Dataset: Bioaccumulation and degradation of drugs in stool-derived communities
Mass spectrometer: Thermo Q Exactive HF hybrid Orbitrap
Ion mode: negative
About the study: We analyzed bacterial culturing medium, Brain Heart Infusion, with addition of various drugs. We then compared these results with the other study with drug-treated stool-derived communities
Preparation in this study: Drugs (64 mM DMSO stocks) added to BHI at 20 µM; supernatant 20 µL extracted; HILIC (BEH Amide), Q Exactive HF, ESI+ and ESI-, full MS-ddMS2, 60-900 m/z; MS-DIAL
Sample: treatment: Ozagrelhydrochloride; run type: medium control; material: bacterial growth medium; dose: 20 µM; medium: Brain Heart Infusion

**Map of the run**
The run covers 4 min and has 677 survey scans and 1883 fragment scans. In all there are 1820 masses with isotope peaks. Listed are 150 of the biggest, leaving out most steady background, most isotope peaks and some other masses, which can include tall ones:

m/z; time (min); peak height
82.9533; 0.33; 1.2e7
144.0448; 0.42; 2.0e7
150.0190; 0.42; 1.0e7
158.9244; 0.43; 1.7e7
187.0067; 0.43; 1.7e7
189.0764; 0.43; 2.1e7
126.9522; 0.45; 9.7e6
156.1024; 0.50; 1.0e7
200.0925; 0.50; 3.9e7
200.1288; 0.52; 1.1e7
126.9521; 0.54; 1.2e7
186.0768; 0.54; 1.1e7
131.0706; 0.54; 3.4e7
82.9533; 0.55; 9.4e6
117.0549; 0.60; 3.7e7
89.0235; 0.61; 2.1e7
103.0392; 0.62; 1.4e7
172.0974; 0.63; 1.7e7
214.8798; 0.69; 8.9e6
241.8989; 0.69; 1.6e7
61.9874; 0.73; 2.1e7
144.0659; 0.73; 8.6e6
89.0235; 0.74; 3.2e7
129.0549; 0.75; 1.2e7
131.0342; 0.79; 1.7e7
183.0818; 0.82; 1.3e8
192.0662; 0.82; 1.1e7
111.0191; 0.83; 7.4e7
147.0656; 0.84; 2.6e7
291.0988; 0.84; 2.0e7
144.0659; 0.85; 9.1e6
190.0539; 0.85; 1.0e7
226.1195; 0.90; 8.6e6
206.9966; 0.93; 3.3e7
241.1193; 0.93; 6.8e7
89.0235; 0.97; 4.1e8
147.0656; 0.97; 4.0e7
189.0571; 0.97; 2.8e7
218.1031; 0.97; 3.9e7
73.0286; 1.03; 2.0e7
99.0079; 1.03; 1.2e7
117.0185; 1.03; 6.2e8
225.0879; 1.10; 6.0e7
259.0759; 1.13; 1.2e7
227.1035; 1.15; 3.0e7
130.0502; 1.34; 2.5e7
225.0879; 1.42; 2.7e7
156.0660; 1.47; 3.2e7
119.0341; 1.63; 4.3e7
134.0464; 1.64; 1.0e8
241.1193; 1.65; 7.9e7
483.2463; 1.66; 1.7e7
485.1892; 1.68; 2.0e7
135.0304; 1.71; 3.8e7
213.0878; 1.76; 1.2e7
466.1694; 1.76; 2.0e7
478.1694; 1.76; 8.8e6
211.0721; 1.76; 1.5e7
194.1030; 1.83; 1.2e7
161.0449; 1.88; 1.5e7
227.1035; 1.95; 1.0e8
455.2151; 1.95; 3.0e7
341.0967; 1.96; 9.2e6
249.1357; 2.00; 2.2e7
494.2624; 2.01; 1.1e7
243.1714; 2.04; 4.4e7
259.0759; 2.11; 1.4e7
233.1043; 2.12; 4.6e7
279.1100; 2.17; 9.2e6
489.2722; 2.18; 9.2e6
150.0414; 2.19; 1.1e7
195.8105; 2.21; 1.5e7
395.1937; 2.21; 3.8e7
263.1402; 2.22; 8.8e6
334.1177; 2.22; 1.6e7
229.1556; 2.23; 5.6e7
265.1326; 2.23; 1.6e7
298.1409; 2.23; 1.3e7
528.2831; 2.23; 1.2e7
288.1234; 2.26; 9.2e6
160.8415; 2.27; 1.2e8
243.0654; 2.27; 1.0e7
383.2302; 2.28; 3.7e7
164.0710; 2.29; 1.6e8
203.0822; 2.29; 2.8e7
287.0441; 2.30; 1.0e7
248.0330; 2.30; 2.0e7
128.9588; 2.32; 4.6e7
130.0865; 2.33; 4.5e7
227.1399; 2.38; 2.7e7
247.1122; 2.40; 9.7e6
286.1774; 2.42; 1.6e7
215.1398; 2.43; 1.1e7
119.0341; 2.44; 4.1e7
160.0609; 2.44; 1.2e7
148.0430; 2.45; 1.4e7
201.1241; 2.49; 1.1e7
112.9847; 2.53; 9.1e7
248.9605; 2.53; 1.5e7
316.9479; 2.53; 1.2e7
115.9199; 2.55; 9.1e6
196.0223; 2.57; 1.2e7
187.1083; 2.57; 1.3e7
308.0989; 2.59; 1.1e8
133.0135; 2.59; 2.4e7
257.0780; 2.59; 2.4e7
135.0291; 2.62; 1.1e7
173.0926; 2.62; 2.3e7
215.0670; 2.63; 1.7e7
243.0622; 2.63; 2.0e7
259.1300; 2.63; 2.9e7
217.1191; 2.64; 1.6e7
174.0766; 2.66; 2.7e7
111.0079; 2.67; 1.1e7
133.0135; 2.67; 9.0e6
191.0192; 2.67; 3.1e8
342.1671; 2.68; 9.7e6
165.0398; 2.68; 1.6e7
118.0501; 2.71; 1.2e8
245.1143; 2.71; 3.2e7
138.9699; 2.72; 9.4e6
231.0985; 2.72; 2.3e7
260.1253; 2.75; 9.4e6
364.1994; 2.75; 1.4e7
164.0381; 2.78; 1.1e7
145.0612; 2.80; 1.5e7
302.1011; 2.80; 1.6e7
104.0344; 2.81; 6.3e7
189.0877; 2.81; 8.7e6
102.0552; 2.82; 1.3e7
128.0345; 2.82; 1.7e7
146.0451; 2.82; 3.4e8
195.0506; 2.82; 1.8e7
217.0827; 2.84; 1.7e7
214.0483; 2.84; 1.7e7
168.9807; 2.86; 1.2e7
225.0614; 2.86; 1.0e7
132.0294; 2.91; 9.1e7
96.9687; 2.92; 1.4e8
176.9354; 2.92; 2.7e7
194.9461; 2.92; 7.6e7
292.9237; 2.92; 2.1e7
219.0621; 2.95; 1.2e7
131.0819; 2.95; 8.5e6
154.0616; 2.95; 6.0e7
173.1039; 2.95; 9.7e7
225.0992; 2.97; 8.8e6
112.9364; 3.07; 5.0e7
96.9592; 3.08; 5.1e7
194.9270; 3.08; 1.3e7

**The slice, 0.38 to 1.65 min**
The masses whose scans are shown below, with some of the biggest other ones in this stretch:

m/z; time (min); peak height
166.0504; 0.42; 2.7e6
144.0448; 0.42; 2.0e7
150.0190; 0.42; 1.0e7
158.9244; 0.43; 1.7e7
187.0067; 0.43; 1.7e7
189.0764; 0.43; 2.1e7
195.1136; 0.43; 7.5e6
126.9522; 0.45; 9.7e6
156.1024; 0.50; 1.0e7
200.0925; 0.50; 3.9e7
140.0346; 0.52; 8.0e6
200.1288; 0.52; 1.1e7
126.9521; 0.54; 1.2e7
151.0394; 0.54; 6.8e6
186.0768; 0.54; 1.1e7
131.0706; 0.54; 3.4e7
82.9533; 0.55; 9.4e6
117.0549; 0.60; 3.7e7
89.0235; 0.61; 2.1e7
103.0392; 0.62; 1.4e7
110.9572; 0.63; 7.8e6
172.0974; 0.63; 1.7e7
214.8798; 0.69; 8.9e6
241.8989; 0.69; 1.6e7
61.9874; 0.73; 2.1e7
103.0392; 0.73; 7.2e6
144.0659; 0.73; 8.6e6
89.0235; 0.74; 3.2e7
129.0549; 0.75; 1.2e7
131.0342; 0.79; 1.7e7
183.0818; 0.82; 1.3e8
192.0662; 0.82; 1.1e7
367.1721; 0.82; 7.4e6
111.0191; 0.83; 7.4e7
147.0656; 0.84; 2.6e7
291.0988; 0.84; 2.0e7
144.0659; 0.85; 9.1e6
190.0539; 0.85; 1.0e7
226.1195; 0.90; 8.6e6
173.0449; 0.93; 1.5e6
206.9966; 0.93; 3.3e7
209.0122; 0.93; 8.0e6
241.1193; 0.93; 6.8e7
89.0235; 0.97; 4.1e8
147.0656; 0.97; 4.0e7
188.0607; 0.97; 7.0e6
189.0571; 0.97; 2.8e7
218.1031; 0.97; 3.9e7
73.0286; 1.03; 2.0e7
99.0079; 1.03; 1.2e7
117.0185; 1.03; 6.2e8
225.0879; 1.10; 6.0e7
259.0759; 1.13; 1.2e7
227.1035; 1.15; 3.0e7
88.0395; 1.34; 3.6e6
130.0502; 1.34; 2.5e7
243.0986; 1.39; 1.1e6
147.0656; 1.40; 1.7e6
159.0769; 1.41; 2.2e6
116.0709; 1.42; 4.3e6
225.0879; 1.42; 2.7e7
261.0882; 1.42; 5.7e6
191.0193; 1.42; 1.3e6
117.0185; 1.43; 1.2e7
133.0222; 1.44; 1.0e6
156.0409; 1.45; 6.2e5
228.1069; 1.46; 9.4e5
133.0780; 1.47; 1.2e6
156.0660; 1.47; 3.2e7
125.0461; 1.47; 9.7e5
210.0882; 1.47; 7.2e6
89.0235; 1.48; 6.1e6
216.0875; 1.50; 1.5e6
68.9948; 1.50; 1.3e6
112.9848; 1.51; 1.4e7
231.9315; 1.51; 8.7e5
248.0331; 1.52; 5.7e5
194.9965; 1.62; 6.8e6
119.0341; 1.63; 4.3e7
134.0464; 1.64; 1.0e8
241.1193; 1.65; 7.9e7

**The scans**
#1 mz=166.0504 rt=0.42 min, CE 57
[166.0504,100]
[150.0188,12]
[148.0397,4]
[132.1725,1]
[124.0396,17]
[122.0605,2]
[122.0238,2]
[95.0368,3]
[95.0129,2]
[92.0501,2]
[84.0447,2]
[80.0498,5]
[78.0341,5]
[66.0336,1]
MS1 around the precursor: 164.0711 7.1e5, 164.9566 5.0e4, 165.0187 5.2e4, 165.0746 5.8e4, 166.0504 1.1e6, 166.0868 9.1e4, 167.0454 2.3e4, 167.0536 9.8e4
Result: C8H8NO3-; most likely C8H9NO3 as [M-H]-. No structure assigned.
Assigned peaks:
- 66.0336 C4H4N-
- 78.0341 C5H4N- (loss of C3H4O3)
- 80.0498 C5H6N- (loss of C3H2O3)
- 84.0447 C4H6NO- (loss of C4H2O2)
- 92.0501 C6H6N- (loss of C2H2O3)
- 95.0129 C5H3O2- (loss of C3H5NO)
- 122.0238 C6H4NO2- (loss of C2H4O)
- 122.0605 C7H8NO- (loss of CO2)
- 124.0396 C6H6NO2- (loss of C2H2O)
- 148.0397 C8H6NO2- (loss of H2O)
- 150.0188 C7H4NO3- (loss of CH4)
- 166.0504 C8H8NO3- (precursor)

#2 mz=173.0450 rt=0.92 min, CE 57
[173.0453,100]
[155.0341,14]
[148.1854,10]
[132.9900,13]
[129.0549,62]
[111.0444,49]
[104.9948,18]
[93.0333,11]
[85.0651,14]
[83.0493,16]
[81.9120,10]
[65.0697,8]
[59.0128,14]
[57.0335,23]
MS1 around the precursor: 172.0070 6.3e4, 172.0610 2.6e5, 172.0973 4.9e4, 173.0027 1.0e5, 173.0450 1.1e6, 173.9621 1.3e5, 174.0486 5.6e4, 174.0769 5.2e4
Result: Ion formula C7H9O5-; adduct and structure open.
Assigned peaks:
- 57.0335 C3H5O-
- 59.0128 C2H3O2-
- 83.0493 C5H7O- (loss of C2H2O4)
- 85.0651 C5H9O- (loss of C2O4)
- 93.0333 C6H5O- (loss of CH4O4)
- 111.0444 C6H7O2- (loss of CH2O3)
- 129.0549 C6H9O3- (loss of CO2)
- 155.0341 C7H7O4- (loss of H2O)
- 173.0453 C7H9O5- (precursor)

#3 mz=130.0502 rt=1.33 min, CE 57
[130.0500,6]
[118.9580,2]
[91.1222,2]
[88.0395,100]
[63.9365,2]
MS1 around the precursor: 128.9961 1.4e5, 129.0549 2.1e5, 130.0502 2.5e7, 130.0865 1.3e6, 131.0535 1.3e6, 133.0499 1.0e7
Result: Ion formula C5H8NO3-; adduct and structure open.
Ranked candidates for C5H9NO3 [M-H]-:
- N-acetylalanine, CC(=O)NC(C)C(=O)O (0.22)
- N-Acetyl-beta-alanine, CC(=O)NCCC(=O)O (0.04)
- not listed (0.74)
Assigned peaks:
- 88.0395 C3H6NO2- (loss of C2H2O)
- 130.0500 C5H8NO3- (precursor)

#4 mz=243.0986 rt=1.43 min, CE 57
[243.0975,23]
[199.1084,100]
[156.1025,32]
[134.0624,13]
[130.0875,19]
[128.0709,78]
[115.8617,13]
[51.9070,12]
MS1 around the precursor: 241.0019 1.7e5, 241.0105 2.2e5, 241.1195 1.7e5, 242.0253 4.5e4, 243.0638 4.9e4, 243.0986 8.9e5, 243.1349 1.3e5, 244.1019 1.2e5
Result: Tentative composition C10H15N2O5-.
Assigned peaks:
- 128.0709 C6H10NO2-
- 130.0875 C6H12NO2-
- 156.1025 C8H14NO2- (loss of C2HNO3)
- 199.1084 C9H15N2O3- (loss of CO2)
- 243.0975 C10H15N2O5- (precursor)

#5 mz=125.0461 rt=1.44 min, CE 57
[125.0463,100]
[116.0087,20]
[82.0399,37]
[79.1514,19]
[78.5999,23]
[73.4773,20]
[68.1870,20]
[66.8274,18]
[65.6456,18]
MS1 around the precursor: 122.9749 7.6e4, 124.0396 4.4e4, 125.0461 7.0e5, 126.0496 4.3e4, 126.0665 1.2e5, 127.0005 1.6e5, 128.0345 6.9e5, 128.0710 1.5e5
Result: Ion formula C4H5N4O-; adduct and structure open. A better scan would help confirm this. Some main peaks are unassigned, so the spectrum may be mixed.

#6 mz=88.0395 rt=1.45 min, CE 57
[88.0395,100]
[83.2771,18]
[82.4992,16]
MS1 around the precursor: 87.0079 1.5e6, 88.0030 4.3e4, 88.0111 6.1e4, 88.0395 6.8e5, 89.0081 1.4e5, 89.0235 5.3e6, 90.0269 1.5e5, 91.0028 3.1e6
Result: Comes out with scan 3, whose fragments include this mass, so it may be a piece formed before the scan. From this scan alone: Tentative composition C3H6NO2-. May be an in-source fragment.

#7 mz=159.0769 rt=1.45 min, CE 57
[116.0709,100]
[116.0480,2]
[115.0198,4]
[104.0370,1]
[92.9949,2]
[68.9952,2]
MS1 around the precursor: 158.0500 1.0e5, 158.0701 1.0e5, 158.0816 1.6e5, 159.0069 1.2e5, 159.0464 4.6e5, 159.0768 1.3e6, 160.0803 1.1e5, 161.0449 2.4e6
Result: [M-H]- of C6H12N2O3; best candidate, uncertain: N-carbamoyl-valine, CC(C)C(NC(N)=O)C(=O)O.
Ranked candidates for C6H12N2O3 [M-H]-:
- N-carbamoyl-valine, CC(C)C(NC(N)=O)C(=O)O (0.61)
- not listed (0.39)
Assigned peaks:
- 116.0709 C5H10NO2- (loss of HNCO)

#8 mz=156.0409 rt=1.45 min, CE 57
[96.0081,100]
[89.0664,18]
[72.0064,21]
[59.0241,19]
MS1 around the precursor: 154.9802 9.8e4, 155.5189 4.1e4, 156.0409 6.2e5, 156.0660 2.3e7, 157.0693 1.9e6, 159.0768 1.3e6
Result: C5H6N3O3-; most likely C5H7N3O3 as [M-H]-. No structure assigned. The spectrum may be mixed.
Ranked candidates for C5H7N3O3 [M-H]-:
- N#CCC(NC(N)=O)C(=O)O (in silico) (0.13)
- (3,5-dioxopyrrolidin-2-yl)urea, NC(=O)NC1NC(=O)CC1=O (0.06)
- 2-amino-3-(1,2,5-oxadiazol-3-yl)propanoic acid, NC(Cc1cnon1)C(=O)O (0.04)
- not listed (0.77)
Assigned peaks:
- 96.0081 C4H2NO2- (loss of CH4N2O)

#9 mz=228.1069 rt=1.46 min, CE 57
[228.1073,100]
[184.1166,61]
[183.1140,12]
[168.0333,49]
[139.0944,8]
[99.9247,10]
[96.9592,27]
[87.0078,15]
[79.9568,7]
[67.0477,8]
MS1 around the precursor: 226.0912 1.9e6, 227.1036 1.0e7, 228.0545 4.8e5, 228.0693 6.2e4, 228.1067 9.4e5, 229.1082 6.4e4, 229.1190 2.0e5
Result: Ion formula C10H15N2O4-; adduct and structure open. The selected precursor is its M+1 isotope peak.

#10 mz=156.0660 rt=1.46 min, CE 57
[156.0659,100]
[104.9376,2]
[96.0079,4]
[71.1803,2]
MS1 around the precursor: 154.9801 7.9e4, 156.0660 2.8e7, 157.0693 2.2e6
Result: C7H10NO3-; most likely C7H11NO3 as [M-H]-. No structure assigned.

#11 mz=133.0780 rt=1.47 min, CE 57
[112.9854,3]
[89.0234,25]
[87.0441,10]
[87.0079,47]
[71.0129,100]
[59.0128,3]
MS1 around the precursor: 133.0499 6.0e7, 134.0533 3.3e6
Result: Unassigned. The spectrum may be mixed.

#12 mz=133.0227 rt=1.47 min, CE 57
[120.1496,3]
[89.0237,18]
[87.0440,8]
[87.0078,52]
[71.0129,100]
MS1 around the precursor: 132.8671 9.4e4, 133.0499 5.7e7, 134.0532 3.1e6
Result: Not annotated. The spectrum may be mixed.

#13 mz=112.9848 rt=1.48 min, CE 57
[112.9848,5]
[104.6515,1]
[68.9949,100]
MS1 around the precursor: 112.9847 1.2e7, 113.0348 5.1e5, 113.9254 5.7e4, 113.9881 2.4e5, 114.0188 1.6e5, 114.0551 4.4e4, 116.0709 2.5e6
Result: [M-H]- of C2HF3O2, probably Trifluoroacetic acid, O=C(O)C(F)(F)F. A better scan would help confirm this.
Ranked candidates for C2HF3O2 [M-H]-:
- Trifluoroacetic acid, O=C(O)C(F)(F)F (0.77)
- not listed (0.23)
Assigned peaks:
- 68.9949 CF3- (loss of CO2)
- 112.9848 C2F3O2- (precursor)

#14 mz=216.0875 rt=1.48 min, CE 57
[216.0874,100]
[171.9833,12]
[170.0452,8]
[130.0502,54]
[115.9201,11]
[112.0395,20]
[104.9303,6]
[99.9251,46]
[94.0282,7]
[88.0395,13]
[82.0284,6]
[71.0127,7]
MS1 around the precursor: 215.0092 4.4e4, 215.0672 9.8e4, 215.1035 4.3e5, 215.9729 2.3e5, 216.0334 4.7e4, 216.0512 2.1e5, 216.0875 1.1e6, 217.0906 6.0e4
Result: Tentative composition C9H14NO5-.
Assigned peaks:
- 71.0127 C3H3O2-
- 82.0284 C4H4NO-
- 88.0395 C3H6NO2-
- 94.0282 C5H4NO-
- 112.0395 C5H6NO2-
- 130.0502 C5H8NO3- (loss of C4H6O2)
- 170.0452 C7H8NO4- (loss of C2H6O)
- 216.0874 C9H14NO5- (precursor)

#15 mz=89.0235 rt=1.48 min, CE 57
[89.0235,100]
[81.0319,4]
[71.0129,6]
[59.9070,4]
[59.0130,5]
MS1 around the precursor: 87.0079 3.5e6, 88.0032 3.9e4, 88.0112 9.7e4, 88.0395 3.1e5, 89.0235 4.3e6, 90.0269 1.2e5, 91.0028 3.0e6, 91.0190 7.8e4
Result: Tentatively Glyceraldehyde, O=CC(O)CO or a related isomer (C3H6O3, [M-H]-).
Ranked candidates for C3H6O3 [M-H]-:
- Glyceraldehyde, O=CC(O)CO (0.39)
- not listed (0.61)
Assigned peaks:
- 59.0130 C2H3O2- (loss of CH2O)
- 71.0129 C3H3O2- (loss of H2O)
- 89.0235 C3H5O3- (precursor)

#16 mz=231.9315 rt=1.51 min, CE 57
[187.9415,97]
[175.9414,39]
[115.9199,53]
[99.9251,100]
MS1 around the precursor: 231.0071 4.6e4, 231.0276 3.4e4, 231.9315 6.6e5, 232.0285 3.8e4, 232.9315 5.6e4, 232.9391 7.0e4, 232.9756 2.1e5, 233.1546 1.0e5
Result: Reads as inorganic or metal-containing ion.

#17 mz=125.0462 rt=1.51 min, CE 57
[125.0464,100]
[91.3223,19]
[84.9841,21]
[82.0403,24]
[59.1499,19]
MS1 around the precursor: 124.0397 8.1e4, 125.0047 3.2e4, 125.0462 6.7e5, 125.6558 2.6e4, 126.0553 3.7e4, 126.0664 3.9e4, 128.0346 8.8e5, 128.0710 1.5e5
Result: Ion formula C4H5N4O-; adduct and structure open. A better scan would help confirm this.

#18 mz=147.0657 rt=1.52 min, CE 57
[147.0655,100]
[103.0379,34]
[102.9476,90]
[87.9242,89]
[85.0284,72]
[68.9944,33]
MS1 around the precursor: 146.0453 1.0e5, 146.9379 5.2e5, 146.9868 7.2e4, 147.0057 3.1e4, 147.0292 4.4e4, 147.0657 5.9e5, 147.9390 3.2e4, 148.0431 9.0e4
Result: Ion formula C6H11O4-; adduct and structure open. A better scan would help confirm this. Some main peaks are unassigned, so the spectrum may be mixed. The spectrum may be mixed.

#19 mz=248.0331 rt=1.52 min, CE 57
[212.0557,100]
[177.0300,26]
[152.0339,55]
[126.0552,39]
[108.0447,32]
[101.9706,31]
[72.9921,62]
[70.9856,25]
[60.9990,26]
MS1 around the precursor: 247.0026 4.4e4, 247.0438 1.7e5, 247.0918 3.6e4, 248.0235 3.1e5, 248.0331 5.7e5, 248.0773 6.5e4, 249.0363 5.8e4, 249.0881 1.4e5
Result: Tentative composition C9H11ClNO5-. A better scan would help confirm this.
Assigned peaks:
- 72.9921 C2HO3-
- 108.0447 C6H6NO-
- 126.0552 C6H8NO2-
- 152.0339 C7H6NO3- (loss of C2H5ClO2)
- 177.0300 C7H10ClO3- (loss of C2HNO2)
- 212.0557 C9H10NO5- (loss of HCl)

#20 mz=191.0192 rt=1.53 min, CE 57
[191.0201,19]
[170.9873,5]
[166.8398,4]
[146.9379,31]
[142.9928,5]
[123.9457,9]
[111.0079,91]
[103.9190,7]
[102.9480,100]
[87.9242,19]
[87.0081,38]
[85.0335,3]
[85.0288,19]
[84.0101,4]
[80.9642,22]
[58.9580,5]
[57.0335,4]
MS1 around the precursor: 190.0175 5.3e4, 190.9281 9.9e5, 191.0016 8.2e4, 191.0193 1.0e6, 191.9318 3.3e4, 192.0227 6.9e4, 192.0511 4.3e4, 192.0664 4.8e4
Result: Ion formula C6H7O7-; adduct and structure open. A better scan would help confirm this. Some main peaks are unassigned, so the spectrum may be mixed. The spectrum may be mixed.

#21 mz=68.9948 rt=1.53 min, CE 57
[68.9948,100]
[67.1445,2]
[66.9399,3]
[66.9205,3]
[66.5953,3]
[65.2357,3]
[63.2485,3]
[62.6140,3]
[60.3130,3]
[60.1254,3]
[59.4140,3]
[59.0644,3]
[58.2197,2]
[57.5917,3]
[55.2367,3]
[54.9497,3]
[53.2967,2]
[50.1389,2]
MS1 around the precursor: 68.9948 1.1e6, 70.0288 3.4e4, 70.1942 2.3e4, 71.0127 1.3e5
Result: Reads as inorganic or metal-containing ion.

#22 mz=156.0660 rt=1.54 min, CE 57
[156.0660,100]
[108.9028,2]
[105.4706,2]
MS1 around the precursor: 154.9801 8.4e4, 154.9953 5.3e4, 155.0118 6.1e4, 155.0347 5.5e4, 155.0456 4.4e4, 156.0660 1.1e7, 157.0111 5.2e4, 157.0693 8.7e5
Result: Tentative composition C7H10NO3-. Another ion of the same compound would help confirm this.

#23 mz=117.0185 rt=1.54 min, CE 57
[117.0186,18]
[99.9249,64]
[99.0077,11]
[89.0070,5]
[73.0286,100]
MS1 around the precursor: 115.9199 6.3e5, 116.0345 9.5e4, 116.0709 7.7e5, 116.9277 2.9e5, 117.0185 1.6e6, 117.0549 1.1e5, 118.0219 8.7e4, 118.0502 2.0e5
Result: [M-H]- of C4H6O4, probably Succinic acid, O=C(O)CCC(=O)O.
Ranked candidates for C4H6O4 [M-H]-:
- Succinic acid, O=C(O)CCC(=O)O (0.75)
- not listed (0.25)
Assigned peaks:
- 73.0286 C3H5O2- (loss of CO2)
- 99.0077 C4H3O3- (loss of H2O)
- 117.0186 C4H5O4- (precursor)

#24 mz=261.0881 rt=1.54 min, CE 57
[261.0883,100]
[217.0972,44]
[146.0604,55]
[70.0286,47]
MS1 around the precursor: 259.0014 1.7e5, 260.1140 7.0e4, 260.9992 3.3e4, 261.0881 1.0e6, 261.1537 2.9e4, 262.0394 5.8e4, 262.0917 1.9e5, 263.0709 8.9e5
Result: Tentatively O=C(O)CC1NC(=O)C(Cc2ccccc2)NC1=O or a related isomer (C13H14N2O4, [M-H]-).
Assigned peaks:
- 70.0286 C3H4NO-
- 146.0604 C9H8NO-
- 217.0972 C12H13N2O2- (loss of CO2)
- 261.0883 C13H13N2O4- (precursor)

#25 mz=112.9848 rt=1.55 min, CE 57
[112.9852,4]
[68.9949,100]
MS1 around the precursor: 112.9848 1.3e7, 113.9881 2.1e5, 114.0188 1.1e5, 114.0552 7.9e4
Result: [M-H]- of C2HF3O2, probably Trifluoroacetic acid, O=C(O)C(F)(F)F. A better scan would help confirm this.
Ranked candidates for C2HF3O2 [M-H]-:
- Trifluoroacetic acid, O=C(O)C(F)(F)F (0.77)
- not listed (0.23)
Assigned peaks:
- 68.9949 CF3- (loss of CO2)
- 112.9852 C2F3O2- (precursor)

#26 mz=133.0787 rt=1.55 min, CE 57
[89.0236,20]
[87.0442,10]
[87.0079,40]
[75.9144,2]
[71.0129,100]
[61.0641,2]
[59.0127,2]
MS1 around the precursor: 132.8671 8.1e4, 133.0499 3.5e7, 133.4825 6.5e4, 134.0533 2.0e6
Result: No annotation. The spectrum may be mixed.

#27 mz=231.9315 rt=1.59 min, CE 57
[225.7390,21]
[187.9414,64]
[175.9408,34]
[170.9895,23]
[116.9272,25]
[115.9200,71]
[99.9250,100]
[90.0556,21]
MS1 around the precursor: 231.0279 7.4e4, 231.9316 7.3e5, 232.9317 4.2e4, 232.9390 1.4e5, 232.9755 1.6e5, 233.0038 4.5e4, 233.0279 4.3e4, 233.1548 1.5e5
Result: Reads as inorganic or metal-containing ion.

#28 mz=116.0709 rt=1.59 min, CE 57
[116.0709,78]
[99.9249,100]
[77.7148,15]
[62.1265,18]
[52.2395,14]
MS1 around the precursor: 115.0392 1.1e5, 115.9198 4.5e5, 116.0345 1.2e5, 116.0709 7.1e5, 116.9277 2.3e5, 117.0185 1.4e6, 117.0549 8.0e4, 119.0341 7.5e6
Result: Ion formula C5H10NO2-; adduct and structure open. A better scan would help confirm this.

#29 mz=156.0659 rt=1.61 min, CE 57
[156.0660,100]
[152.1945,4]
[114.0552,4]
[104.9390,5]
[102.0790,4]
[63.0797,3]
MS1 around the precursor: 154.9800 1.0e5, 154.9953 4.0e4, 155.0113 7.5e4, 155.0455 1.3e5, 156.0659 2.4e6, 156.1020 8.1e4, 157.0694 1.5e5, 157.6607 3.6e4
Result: Tentative composition C7H10NO3-.

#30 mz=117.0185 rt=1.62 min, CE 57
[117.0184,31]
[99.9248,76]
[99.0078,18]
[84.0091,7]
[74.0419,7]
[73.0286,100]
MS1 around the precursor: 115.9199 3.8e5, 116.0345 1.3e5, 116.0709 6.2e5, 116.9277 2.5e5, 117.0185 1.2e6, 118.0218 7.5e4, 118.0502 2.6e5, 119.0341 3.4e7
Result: [M-H]- of C4H6O4, probably Succinic acid, O=C(O)CCC(=O)O.
Ranked candidates for C4H6O4 [M-H]-:
- Succinic acid, O=C(O)CCC(=O)O (0.75)
- not listed (0.25)
Assigned peaks:
- 73.0286 C3H5O2- (loss of CO2)
- 99.0078 C4H3O3- (loss of H2O)
- 117.0184 C4H5O4- (precursor)

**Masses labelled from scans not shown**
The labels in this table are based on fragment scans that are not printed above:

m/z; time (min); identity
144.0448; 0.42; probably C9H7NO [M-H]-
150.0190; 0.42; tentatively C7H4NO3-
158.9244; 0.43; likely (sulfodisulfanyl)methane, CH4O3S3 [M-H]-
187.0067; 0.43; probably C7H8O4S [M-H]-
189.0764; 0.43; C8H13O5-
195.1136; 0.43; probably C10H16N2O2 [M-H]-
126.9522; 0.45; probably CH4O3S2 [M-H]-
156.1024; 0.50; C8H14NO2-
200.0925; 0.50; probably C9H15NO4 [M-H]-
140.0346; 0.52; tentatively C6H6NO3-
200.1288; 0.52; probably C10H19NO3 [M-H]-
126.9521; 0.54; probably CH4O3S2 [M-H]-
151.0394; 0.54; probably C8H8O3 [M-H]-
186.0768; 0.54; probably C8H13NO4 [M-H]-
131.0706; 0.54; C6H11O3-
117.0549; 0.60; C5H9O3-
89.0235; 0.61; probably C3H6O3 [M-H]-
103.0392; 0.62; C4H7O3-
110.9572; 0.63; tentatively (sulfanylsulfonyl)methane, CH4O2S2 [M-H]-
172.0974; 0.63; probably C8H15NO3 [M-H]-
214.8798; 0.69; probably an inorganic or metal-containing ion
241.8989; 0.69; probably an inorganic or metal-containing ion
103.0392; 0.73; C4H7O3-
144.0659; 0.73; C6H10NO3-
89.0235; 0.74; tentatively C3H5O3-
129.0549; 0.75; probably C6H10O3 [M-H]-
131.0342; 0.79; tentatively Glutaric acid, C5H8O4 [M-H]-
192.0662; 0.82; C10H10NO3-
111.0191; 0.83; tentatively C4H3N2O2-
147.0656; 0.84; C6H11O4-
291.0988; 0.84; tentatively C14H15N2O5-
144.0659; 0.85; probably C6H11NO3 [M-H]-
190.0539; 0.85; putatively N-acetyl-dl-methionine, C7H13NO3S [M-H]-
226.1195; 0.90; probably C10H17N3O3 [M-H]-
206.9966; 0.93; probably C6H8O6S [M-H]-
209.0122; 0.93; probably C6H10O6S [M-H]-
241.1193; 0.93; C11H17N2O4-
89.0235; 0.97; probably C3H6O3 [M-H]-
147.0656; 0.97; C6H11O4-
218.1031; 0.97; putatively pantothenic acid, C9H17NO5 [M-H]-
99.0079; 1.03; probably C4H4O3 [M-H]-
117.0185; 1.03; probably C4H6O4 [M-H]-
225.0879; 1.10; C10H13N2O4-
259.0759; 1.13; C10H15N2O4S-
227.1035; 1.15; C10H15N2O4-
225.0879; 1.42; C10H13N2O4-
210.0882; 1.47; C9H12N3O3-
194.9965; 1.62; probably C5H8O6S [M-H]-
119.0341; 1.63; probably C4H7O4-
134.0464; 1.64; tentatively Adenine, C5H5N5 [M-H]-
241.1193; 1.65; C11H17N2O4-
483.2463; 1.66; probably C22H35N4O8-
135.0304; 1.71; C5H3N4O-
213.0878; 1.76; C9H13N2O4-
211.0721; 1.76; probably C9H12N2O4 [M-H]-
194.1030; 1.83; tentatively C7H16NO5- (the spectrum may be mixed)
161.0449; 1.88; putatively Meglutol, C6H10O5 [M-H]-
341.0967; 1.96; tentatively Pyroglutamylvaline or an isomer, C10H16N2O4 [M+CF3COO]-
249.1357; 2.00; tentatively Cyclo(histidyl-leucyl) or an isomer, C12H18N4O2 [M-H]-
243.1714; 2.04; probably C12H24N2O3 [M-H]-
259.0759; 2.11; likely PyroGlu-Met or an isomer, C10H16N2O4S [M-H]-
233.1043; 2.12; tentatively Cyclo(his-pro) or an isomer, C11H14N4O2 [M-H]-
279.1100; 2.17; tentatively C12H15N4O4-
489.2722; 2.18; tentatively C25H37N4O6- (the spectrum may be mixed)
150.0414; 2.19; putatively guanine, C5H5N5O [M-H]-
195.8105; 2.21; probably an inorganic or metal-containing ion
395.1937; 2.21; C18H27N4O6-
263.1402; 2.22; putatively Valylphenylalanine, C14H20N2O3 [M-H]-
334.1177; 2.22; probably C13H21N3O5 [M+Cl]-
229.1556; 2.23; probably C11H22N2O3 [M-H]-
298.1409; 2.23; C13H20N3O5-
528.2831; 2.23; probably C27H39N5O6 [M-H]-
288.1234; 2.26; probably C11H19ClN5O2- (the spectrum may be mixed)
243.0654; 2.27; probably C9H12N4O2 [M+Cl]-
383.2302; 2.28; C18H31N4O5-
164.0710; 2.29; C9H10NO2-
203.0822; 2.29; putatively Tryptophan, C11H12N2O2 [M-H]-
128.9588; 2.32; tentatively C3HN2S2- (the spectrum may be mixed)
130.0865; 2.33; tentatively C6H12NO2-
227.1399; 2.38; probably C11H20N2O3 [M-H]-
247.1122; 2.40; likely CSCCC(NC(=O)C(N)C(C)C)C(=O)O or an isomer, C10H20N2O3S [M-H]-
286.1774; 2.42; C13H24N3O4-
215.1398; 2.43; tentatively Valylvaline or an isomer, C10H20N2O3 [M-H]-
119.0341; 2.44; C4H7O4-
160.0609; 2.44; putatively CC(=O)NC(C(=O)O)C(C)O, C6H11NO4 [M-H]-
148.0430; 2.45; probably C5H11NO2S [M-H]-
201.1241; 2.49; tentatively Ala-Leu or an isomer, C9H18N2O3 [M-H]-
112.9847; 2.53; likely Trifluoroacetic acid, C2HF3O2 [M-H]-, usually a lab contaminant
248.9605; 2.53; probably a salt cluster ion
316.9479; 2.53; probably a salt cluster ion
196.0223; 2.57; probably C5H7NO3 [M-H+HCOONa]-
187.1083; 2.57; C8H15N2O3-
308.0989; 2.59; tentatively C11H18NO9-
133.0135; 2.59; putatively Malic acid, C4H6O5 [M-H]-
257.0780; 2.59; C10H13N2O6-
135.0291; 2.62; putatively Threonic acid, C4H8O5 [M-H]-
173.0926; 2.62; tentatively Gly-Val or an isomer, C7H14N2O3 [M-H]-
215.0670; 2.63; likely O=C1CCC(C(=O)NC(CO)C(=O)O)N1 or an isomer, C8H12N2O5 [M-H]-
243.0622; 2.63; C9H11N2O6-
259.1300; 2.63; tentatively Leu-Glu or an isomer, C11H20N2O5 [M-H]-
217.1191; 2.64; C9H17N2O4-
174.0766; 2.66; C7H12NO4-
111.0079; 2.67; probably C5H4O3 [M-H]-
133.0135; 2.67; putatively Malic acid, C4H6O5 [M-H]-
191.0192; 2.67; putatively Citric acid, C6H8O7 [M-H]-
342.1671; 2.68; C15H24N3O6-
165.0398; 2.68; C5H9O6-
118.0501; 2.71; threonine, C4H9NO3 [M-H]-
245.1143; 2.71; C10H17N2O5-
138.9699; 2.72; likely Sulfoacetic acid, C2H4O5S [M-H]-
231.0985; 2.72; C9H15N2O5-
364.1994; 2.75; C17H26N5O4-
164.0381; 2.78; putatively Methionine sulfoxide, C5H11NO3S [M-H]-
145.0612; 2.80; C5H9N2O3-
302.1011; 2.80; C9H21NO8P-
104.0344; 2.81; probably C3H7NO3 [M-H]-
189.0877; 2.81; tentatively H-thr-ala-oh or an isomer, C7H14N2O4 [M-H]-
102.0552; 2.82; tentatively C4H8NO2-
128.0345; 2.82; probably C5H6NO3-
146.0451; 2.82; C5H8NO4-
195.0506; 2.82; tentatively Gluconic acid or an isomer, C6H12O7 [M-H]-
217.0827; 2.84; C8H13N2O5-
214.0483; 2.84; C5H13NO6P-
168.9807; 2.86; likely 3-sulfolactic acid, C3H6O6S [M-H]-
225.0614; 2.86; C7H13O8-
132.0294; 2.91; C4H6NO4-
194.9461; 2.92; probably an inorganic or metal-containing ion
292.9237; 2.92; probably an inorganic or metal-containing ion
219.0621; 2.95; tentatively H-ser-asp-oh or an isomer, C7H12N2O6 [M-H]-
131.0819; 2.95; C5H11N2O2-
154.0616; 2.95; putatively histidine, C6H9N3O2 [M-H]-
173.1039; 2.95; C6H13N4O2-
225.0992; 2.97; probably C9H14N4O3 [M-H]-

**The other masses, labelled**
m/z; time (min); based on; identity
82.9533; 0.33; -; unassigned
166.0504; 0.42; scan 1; probably C8H9NO3 [M-H]-
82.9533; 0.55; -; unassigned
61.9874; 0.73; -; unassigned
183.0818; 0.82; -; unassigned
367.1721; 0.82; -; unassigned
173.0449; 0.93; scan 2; C7H9O5-
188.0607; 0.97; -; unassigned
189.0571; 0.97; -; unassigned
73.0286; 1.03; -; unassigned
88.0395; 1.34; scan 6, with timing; C3H6NO2-, probably an in-source fragment of the molecule that gives 130.0502 (C5H8NO3-)
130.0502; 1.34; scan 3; C5H8NO3-
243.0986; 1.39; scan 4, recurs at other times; tentatively C10H15N2O5- (perhaps background, or a peak's tail)
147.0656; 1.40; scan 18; probably C6H11O4- (the spectrum may be mixed)
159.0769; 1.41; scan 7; tentatively N-carbamoyl-valine, C6H12N2O3 [M-H]-
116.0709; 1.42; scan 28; probably C5H10NO2-
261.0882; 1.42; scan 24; tentatively O=C(O)CC1NC(=O)C(Cc2ccccc2)NC1=O or an isomer, C13H14N2O4 [M-H]-
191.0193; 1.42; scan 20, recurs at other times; probably C6H7O7- (the spectrum may be mixed) (perhaps background, or a peak's tail)
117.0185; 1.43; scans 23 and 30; likely Succinic acid, C4H6O4 [M-H]-
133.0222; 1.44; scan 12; unassigned
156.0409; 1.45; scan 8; probably C5H7N3O3 [M-H]- (the spectrum may be mixed)
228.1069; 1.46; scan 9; perhaps an isotope peak of C10H15N2O4-
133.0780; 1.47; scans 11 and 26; unassigned
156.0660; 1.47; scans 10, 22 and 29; probably C7H11NO3 [M-H]-
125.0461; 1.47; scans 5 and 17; probably C4H5N4O- (the spectrum may be mixed)
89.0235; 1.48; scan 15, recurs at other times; tentatively Glyceraldehyde or an isomer, C3H6O3 [M-H]- (perhaps background, or a peak's tail)
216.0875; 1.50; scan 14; tentatively C9H14NO5-
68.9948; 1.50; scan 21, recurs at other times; probably an inorganic or metal-containing ion (perhaps background, or a peak's tail)
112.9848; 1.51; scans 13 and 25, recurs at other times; likely Trifluoroacetic acid, C2HF3O2 [M-H]-, usually a lab contaminant (perhaps background, or a peak's tail)
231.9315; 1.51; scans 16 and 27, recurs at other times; probably an inorganic or metal-containing ion (perhaps background, or a peak's tail)
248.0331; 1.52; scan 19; tentatively C9H11ClNO5-
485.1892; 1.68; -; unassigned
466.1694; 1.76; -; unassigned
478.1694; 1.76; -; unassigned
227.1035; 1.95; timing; probably [M-H]- of the molecule that gives 341.0967 (tentatively Pyroglutamylvaline or an isomer)
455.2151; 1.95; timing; probably [2M-H]- of the molecule that gives 341.0967 (tentatively Pyroglutamylvaline or an isomer)
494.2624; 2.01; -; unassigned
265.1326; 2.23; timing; probably [M+Cl]- of the molecule that gives 229.1556 (C11H22N2O3)
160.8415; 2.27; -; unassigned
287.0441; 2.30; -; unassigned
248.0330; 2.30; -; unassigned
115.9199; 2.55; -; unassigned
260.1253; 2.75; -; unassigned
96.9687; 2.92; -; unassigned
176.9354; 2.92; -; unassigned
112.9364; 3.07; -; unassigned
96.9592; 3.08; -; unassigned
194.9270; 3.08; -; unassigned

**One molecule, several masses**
- At 1.96 min, 3 masses probably come from one molecule, tentatively Pyroglutamylvaline or an isomer (C10H16N2O4): 341.0967 [M+CF3COO]-, 227.1035 [M-H]- and 455.2151 [2M-H]-.
- At 2.23 min, 2 masses probably come from one molecule, C11H22N2O3: 229.1556 [M-H]- and 265.1326 [M+Cl]-.